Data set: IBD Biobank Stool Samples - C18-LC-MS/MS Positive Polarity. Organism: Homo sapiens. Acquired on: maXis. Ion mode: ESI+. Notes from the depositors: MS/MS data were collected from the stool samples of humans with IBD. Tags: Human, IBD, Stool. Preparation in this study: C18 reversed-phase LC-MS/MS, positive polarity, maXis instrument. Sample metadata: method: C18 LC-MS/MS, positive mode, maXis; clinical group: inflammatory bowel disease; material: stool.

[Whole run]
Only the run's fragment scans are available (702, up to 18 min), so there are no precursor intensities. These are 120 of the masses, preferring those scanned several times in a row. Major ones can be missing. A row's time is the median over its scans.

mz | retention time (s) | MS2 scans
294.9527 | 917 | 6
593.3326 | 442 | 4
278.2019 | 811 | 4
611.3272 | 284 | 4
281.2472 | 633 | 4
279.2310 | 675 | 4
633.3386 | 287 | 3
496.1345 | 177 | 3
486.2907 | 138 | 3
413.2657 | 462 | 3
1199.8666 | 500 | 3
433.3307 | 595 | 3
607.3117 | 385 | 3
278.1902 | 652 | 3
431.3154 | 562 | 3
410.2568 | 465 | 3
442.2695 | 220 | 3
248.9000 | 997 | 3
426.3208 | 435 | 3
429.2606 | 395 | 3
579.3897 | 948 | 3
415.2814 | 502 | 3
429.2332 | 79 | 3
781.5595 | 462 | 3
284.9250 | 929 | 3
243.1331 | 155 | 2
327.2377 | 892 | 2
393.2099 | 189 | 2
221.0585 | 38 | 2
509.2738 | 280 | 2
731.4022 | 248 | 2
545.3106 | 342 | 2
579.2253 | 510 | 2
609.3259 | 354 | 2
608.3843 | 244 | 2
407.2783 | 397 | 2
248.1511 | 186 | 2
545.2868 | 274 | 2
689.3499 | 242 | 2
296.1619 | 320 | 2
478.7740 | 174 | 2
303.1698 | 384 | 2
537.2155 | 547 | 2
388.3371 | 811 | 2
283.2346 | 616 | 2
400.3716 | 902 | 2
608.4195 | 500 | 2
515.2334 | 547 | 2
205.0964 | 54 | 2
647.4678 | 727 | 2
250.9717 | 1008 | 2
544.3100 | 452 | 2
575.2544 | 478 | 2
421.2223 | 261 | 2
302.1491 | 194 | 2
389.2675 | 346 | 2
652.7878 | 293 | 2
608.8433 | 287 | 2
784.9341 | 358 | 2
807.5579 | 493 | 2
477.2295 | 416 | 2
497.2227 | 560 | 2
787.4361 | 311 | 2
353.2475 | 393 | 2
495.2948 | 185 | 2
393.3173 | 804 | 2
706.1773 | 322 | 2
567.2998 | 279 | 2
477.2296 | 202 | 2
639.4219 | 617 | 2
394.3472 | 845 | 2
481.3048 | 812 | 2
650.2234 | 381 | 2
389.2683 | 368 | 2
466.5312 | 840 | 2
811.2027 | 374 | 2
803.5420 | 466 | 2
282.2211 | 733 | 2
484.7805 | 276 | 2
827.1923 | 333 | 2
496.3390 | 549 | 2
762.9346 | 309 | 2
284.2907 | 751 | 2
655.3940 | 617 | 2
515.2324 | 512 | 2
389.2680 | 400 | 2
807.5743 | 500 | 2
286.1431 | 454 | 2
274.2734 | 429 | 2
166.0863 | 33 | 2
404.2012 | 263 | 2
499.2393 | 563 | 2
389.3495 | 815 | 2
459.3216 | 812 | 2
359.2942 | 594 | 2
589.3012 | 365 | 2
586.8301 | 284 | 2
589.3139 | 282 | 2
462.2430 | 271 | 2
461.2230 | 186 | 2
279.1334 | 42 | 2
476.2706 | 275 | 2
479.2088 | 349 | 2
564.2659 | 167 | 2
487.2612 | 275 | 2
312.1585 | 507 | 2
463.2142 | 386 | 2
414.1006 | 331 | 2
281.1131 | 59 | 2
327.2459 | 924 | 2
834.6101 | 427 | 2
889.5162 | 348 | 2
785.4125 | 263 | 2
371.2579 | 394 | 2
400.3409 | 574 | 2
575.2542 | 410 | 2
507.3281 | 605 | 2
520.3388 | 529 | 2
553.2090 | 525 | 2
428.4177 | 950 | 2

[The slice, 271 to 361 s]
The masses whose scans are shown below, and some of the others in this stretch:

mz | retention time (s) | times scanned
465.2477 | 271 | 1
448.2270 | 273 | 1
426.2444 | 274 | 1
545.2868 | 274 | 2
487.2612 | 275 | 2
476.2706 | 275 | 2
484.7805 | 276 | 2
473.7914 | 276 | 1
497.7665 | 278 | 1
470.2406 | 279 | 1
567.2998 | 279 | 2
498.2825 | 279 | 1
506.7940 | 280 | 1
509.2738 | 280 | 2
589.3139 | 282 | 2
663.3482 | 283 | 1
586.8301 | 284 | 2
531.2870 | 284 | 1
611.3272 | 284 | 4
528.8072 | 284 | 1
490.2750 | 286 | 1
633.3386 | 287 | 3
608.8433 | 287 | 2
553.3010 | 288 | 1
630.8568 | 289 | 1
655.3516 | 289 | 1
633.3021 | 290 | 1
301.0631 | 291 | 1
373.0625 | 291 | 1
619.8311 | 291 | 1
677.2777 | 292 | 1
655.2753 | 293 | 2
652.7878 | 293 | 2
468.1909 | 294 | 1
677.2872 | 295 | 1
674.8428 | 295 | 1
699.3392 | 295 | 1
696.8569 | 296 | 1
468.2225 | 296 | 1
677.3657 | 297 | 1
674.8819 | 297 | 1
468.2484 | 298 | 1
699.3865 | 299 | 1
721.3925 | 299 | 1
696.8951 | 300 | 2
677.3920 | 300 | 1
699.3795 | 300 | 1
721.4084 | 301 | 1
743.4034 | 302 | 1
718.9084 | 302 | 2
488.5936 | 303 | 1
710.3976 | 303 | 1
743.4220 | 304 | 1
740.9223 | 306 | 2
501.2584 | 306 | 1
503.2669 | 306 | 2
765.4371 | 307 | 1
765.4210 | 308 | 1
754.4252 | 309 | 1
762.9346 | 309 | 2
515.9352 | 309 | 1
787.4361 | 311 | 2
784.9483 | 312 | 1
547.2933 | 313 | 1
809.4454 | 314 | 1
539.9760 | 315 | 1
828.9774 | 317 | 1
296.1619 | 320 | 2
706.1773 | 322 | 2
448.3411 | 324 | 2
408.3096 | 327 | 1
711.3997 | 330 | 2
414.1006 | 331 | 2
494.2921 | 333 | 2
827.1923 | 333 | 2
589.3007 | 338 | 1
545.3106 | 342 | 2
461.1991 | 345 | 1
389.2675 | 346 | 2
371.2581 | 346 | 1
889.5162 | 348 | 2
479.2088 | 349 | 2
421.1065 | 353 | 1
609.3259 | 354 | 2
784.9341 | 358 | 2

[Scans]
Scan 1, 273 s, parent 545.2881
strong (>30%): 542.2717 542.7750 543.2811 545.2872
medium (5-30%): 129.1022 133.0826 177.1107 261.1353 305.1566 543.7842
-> Fragments with one fitting formula: 129.1022 C6H13N2O+.

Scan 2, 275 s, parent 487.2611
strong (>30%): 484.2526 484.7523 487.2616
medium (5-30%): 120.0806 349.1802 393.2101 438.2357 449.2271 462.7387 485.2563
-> Fragments with one fitting formula: 120.0806 C8H10N+.

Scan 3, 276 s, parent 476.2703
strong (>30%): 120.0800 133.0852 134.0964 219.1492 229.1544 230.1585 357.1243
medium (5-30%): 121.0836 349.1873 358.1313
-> Fragments with one fitting formula: 134.0964 C9H12N+, 120.0800 C8H10N+.

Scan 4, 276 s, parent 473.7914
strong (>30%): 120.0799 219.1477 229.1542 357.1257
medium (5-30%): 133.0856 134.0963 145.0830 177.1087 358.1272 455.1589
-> Fragments with one fitting formula: 134.0963 C9H12N+, 133.0856 C6H13O3+, 120.0799 C8H10N+.

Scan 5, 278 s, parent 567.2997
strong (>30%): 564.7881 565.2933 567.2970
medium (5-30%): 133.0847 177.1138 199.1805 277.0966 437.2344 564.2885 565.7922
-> Unknown.

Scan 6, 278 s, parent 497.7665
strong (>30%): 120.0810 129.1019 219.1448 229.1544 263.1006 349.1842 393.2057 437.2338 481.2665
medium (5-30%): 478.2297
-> Fragments with one fitting formula: 120.0810 C8H10N+.

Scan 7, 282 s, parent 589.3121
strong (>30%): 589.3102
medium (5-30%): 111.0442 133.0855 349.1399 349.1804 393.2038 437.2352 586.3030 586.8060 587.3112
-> Fragments with one fitting formula: 111.0442 C6H7O2+.

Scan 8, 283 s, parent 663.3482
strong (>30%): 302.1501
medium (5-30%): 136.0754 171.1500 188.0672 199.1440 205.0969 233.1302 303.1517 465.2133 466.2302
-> Likely formula C35H46N6O7 ([M+H]+, ion C35H47N6O7+). (p = 0.79).
Ranked candidates for C35H46N6O7 [M+H]+:
- 0.45 Tynorphin, CC(C)C(N)C(=O)NC(C(=O)NC(Cc1ccc(O)cc1)C(=O)N1CCCC1C(=O)NC(Cc1c[nH]c2ccccc12)C(=O)O)C(C)C
- 0.55 none of these

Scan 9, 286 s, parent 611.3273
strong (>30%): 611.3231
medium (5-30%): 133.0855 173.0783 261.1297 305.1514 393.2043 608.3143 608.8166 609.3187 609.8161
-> No annotation.

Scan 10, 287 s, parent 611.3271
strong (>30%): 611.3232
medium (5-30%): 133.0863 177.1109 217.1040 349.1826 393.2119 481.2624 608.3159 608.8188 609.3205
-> Fragments with one fitting formula: 133.0863 C6H13O3+.

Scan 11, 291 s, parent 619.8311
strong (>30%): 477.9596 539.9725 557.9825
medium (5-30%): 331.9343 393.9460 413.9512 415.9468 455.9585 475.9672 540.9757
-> Reads as inorganic or metal-containing ion. (p = 0.65)

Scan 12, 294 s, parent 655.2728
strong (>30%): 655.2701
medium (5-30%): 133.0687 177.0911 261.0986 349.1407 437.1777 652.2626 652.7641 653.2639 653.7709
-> Tentative composition C33H44NaO12+.

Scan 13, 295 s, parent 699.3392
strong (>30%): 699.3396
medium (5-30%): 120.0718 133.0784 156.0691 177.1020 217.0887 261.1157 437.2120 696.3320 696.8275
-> Not annotated.

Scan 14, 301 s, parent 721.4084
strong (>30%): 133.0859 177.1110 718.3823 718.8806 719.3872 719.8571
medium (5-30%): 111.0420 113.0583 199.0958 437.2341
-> Fragments with one fitting formula: 133.0859 C6H13O3+.

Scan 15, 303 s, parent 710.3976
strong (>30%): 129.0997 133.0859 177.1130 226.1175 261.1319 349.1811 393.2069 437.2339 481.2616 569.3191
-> Fragments with one fitting formula: 133.0859 C6H13O3+.

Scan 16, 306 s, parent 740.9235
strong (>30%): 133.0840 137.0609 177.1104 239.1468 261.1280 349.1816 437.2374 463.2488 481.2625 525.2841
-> No annotation.

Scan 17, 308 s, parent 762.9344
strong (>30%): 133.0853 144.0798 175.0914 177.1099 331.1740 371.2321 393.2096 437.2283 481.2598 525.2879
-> Fragments with one fitting formula: 144.0798 C10H10N+.

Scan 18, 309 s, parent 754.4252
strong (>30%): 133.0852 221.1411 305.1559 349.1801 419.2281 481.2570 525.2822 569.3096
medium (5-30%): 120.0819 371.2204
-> Not annotated.

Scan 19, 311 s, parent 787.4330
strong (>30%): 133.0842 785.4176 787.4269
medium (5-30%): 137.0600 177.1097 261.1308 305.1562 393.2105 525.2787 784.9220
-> Fragments with one fitting formula: 137.0600 C8H9O2+.

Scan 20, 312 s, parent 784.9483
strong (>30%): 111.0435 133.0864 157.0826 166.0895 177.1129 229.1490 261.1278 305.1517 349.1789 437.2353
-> Fragments with one fitting formula: 133.0864 C6H13O3+.

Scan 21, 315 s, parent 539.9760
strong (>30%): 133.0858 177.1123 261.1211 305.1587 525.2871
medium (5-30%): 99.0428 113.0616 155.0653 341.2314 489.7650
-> Fragments with one fitting formula: 133.0858 C6H13O3+.

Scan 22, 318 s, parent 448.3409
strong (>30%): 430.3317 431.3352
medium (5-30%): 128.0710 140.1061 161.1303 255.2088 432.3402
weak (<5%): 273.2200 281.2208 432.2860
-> Composition C27H46NO4+; not identified further. (p = 1.00) Class: Steroids and steroid derivatives.

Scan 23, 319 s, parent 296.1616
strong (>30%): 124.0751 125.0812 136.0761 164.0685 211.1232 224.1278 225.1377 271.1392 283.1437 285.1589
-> Fragments with one fitting formula: 136.0761 C8H10NO+, 125.0812 C5H9N4+.

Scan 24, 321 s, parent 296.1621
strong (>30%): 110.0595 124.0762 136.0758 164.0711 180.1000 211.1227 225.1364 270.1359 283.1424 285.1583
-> Fragments with one fitting formula: 136.0758 C8H10NO+, 124.0762 C7H10NO+.

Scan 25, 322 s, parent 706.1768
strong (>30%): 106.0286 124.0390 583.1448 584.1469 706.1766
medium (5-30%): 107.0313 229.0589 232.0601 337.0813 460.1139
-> Tentative composition C36H28N5O11+. (p = 0.61).
Ranked candidates for C36H27N5O11 [M+H]+:
- 0.09 O=C(OCC1OC(OC(=O)c2cccnc2)C(OC(=O)c2cccnc2)C(OC(=O)c2cccnc2)C1OC(=O)c1cccnc1)c1cccnc1 (in silico)
- 0.08 O=C(OC1C(O)C(OC(=O)c2cccnc2)C(OC(=O)c2cccnc2)C(OC(=O)c2cccnc2)C1OC(=O)c1cccnc1)c1cccnc1
- 0.06 O=CC(OC(=O)c1cccnc1)C(OC(=O)c1cccnc1)C(OC(=O)c1cccnc1)C(COC(=O)c1cccnc1)OC(=O)c1cccnc1
- 0.77 none of these

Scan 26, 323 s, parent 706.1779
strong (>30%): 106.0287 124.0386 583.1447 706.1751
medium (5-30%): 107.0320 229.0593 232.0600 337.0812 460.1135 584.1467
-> Tentative composition C36H28N5O11+. (p = 0.61)

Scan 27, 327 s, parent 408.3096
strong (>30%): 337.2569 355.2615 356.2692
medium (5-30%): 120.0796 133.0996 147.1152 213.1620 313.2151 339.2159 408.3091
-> Composition C24H42NO4+; not identified further. Some main peaks are unassigned, so the spectrum may be mixed.

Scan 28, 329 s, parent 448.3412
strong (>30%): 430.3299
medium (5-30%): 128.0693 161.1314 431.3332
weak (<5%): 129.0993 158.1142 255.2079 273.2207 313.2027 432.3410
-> Neutral losses: H2O to 430.3299. Fragments with one fitting formula: 161.1314 C12H17+. Candidate ion formulas, none certain: C27H46NO4+, score 0.96. Top candidate: [M+H]+ of C27H45NO4.

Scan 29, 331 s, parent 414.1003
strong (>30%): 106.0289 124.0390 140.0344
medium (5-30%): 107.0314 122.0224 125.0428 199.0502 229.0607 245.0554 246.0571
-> Fragments with one fitting formula: 140.0344 C6H6NO3+, 124.0390 C6H6NO2+.

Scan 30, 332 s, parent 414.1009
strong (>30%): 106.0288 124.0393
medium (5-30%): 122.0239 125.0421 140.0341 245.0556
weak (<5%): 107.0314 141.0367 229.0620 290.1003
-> Fragments with one fitting formula: 140.0341 C6H6NO3+, 124.0393 C6H6NO2+.

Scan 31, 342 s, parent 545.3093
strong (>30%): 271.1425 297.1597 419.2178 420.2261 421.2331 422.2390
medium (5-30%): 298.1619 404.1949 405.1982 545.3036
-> Unknown.

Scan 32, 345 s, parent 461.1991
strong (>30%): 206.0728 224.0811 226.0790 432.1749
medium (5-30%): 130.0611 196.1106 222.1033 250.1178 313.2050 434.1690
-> Composition C28H30ClN2O2+; not identified further. Another ion of the same compound would help confirm this.

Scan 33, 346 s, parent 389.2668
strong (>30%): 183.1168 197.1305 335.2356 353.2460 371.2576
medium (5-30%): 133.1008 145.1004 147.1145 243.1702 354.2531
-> Composition C24H37O4+; not identified further. (p = 0.99) Class: Steroids and steroid derivatives.

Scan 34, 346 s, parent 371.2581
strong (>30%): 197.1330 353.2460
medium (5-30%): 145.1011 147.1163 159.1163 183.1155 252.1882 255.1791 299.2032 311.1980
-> Neutral losses: H2O to 353.2460. Composition C24H35O3+; not identified further.

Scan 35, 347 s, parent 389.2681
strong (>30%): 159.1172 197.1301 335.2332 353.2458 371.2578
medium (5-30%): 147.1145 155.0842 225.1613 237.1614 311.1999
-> Neutral losses: H2O to 371.2578, 2 H2O to 353.2458. Composition C24H37O4+; not identified further.

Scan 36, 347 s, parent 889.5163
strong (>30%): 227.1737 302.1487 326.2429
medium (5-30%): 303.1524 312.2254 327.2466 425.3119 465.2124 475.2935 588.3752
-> Likely formula C47H68N8O9 ([M+H]+, ion C47H69N8O9+). (p = 0.93). Class: Polypeptides.
Ranked candidates for C47H68N8O9 [M+H]+:
- 0.57 CC(C)CC(N)C(=O)NC(CC(C)C)C(=O)NC(C(=O)NC(C(=O)NC(Cc1ccc(O)cc1)C(=O)N1CCCC1C(=O)NC(Cc1c[nH]c2ccccc12)C(=O)O)C(C)C)C(C)C
- 0.43 none of these

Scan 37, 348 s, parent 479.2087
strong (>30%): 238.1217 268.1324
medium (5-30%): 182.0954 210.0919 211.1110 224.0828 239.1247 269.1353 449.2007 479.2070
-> Likely formula C28H31ClN2O3 ([M+H]+, ion C28H32ClN2O3+). (p = 0.98) Class: Benzene and substituted derivatives.

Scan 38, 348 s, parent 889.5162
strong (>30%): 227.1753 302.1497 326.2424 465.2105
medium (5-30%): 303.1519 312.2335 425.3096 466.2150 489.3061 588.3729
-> Likely formula C47H68N8O9 ([M+H]+, ion C47H69N8O9+). (p = 0.94). Class: Polypeptides.
Ranked candidates for C47H68N8O9 [M+H]+:
- 0.58 CC(C)CC(N)C(=O)NC(CC(C)C)C(=O)NC(C(=O)NC(C(=O)NC(Cc1ccc(O)cc1)C(=O)N1CCCC1C(=O)NC(Cc1c[nH]c2ccccc12)C(=O)O)C(C)C)C(C)C
- 0.42 none of these

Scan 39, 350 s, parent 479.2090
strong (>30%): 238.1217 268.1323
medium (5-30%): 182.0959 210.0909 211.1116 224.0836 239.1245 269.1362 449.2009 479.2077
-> Likely formula C28H31ClN2O3 ([M+H]+, ion C28H32ClN2O3+). (p = 0.98) Class: Benzene and substituted derivatives.

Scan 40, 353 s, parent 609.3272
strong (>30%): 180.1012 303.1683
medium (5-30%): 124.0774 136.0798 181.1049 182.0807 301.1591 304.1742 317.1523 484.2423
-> Likely formula C33H44N4O7 ([M+H]+, ion C33H45N4O7+). (p = 0.82) Class: Tetrapyrroles and derivatives.

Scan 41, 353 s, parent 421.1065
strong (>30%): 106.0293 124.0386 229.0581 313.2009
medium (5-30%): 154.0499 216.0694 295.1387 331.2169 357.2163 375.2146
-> Fragments with one fitting formula: 154.0499 C7H8NO3+.

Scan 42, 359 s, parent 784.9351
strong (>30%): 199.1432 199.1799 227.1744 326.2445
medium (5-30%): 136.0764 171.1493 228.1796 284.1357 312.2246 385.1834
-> Fragments with one fitting formula: 171.1493 C9H19N2O+.

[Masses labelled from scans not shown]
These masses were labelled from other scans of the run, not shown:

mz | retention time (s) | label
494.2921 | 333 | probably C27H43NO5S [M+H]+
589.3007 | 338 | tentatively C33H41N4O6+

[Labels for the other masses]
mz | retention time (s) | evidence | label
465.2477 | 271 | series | likely a PEG-type polymer or detergent, in a series with steps of C2H4O
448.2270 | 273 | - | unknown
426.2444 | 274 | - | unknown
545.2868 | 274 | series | likely a PEG-type polymer or detergent, in a series with steps of C2H4O
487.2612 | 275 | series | likely a PEG-type polymer or detergent, in a series with steps of C2H4O
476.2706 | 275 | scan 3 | unknown
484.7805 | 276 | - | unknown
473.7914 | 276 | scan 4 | unknown
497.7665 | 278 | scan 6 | unknown
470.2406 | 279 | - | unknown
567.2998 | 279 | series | likely a PEG-type polymer or detergent, in a series with steps of C2H4O
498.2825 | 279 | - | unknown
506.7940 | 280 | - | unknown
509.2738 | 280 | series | likely a PEG-type polymer or detergent, in a series with steps of C2H4O
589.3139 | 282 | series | likely a PEG-type polymer or detergent, in a series with steps of C2H4O
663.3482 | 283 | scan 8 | probably C35H46N6O7 [M+H]+
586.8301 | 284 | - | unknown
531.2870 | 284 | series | likely a PEG-type polymer or detergent, in a series with steps of C2H4O
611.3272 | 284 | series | likely a PEG-type polymer or detergent, in a series with steps of C2H4O
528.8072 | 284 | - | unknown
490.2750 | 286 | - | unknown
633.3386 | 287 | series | likely a PEG-type polymer or detergent, in a series with steps of C2H4O
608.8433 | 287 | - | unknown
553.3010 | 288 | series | likely a PEG-type polymer or detergent, in a series with steps of C2H4O
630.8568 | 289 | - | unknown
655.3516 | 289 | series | likely a PEG-type polymer or detergent, in a series with steps of C2H4O
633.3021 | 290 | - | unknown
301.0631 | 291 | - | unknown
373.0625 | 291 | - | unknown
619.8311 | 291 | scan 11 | probably an inorganic or metal-containing ion
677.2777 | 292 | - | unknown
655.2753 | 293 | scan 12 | tentatively C33H44NaO12+
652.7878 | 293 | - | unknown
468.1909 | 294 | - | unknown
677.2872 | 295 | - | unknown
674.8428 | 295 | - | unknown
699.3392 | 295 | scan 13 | unknown
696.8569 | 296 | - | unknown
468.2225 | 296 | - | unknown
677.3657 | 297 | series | likely a PEG-type polymer or detergent, in a series with steps of C2H4O
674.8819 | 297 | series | likely a PEG-type polymer or detergent, in a series with steps of C2H4O
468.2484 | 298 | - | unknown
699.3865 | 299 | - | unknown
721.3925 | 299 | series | likely a PEG-type polymer or detergent, in a series with steps of C2H4O
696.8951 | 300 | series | likely a PEG-type polymer or detergent, in a series with steps of C2H4O
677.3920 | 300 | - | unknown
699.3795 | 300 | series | likely a PEG-type polymer or detergent, in a series with steps of C2H4O
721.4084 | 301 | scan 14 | unknown
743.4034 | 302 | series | likely a PEG-type polymer or detergent, in a series with steps of C2H4O
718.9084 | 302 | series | likely a PEG-type polymer or detergent, in a series with steps of C2H4O
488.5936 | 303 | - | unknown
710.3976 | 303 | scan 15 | unknown
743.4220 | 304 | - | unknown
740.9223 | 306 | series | likely a PEG-type polymer or detergent, in a series with steps of C2H4O
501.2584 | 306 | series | likely a PEG-type polymer or detergent, in a series with steps of C2H4O
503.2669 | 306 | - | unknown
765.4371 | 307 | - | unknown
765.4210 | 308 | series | likely a PEG-type polymer or detergent, in a series with steps of C2H4O
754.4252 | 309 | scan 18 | unknown
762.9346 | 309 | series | likely a PEG-type polymer or detergent, in a series with steps of C2H4O
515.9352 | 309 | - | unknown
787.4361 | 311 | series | likely a PEG-type polymer or detergent, in a series with steps of C2H4O
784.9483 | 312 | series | likely a PEG-type polymer or detergent, in a series with steps of C2H4O
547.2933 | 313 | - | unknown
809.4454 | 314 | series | likely a PEG-type polymer or detergent, in a series with steps of C2H4O
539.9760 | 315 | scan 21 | unknown
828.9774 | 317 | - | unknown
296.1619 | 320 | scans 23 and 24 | unknown
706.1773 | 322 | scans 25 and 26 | tentatively C36H28N5O11+
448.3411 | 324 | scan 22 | C27H46NO4+
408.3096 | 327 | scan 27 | probably C24H42NO4+ (the spectrum may be mixed)
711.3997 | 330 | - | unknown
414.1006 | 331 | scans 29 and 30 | unknown
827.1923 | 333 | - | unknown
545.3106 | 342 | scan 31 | unknown
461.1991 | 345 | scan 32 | probably C28H30ClN2O2+
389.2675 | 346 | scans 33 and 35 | C24H37O4+
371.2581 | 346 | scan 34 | probably C24H35O3+
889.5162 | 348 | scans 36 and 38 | probably C47H68N8O9 [M+H]+
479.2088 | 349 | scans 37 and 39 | probably C28H31ClN2O3 [M+H]+
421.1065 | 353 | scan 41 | unknown
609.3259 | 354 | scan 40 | probably C33H44N4O7 [M+H]+
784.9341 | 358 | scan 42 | unknown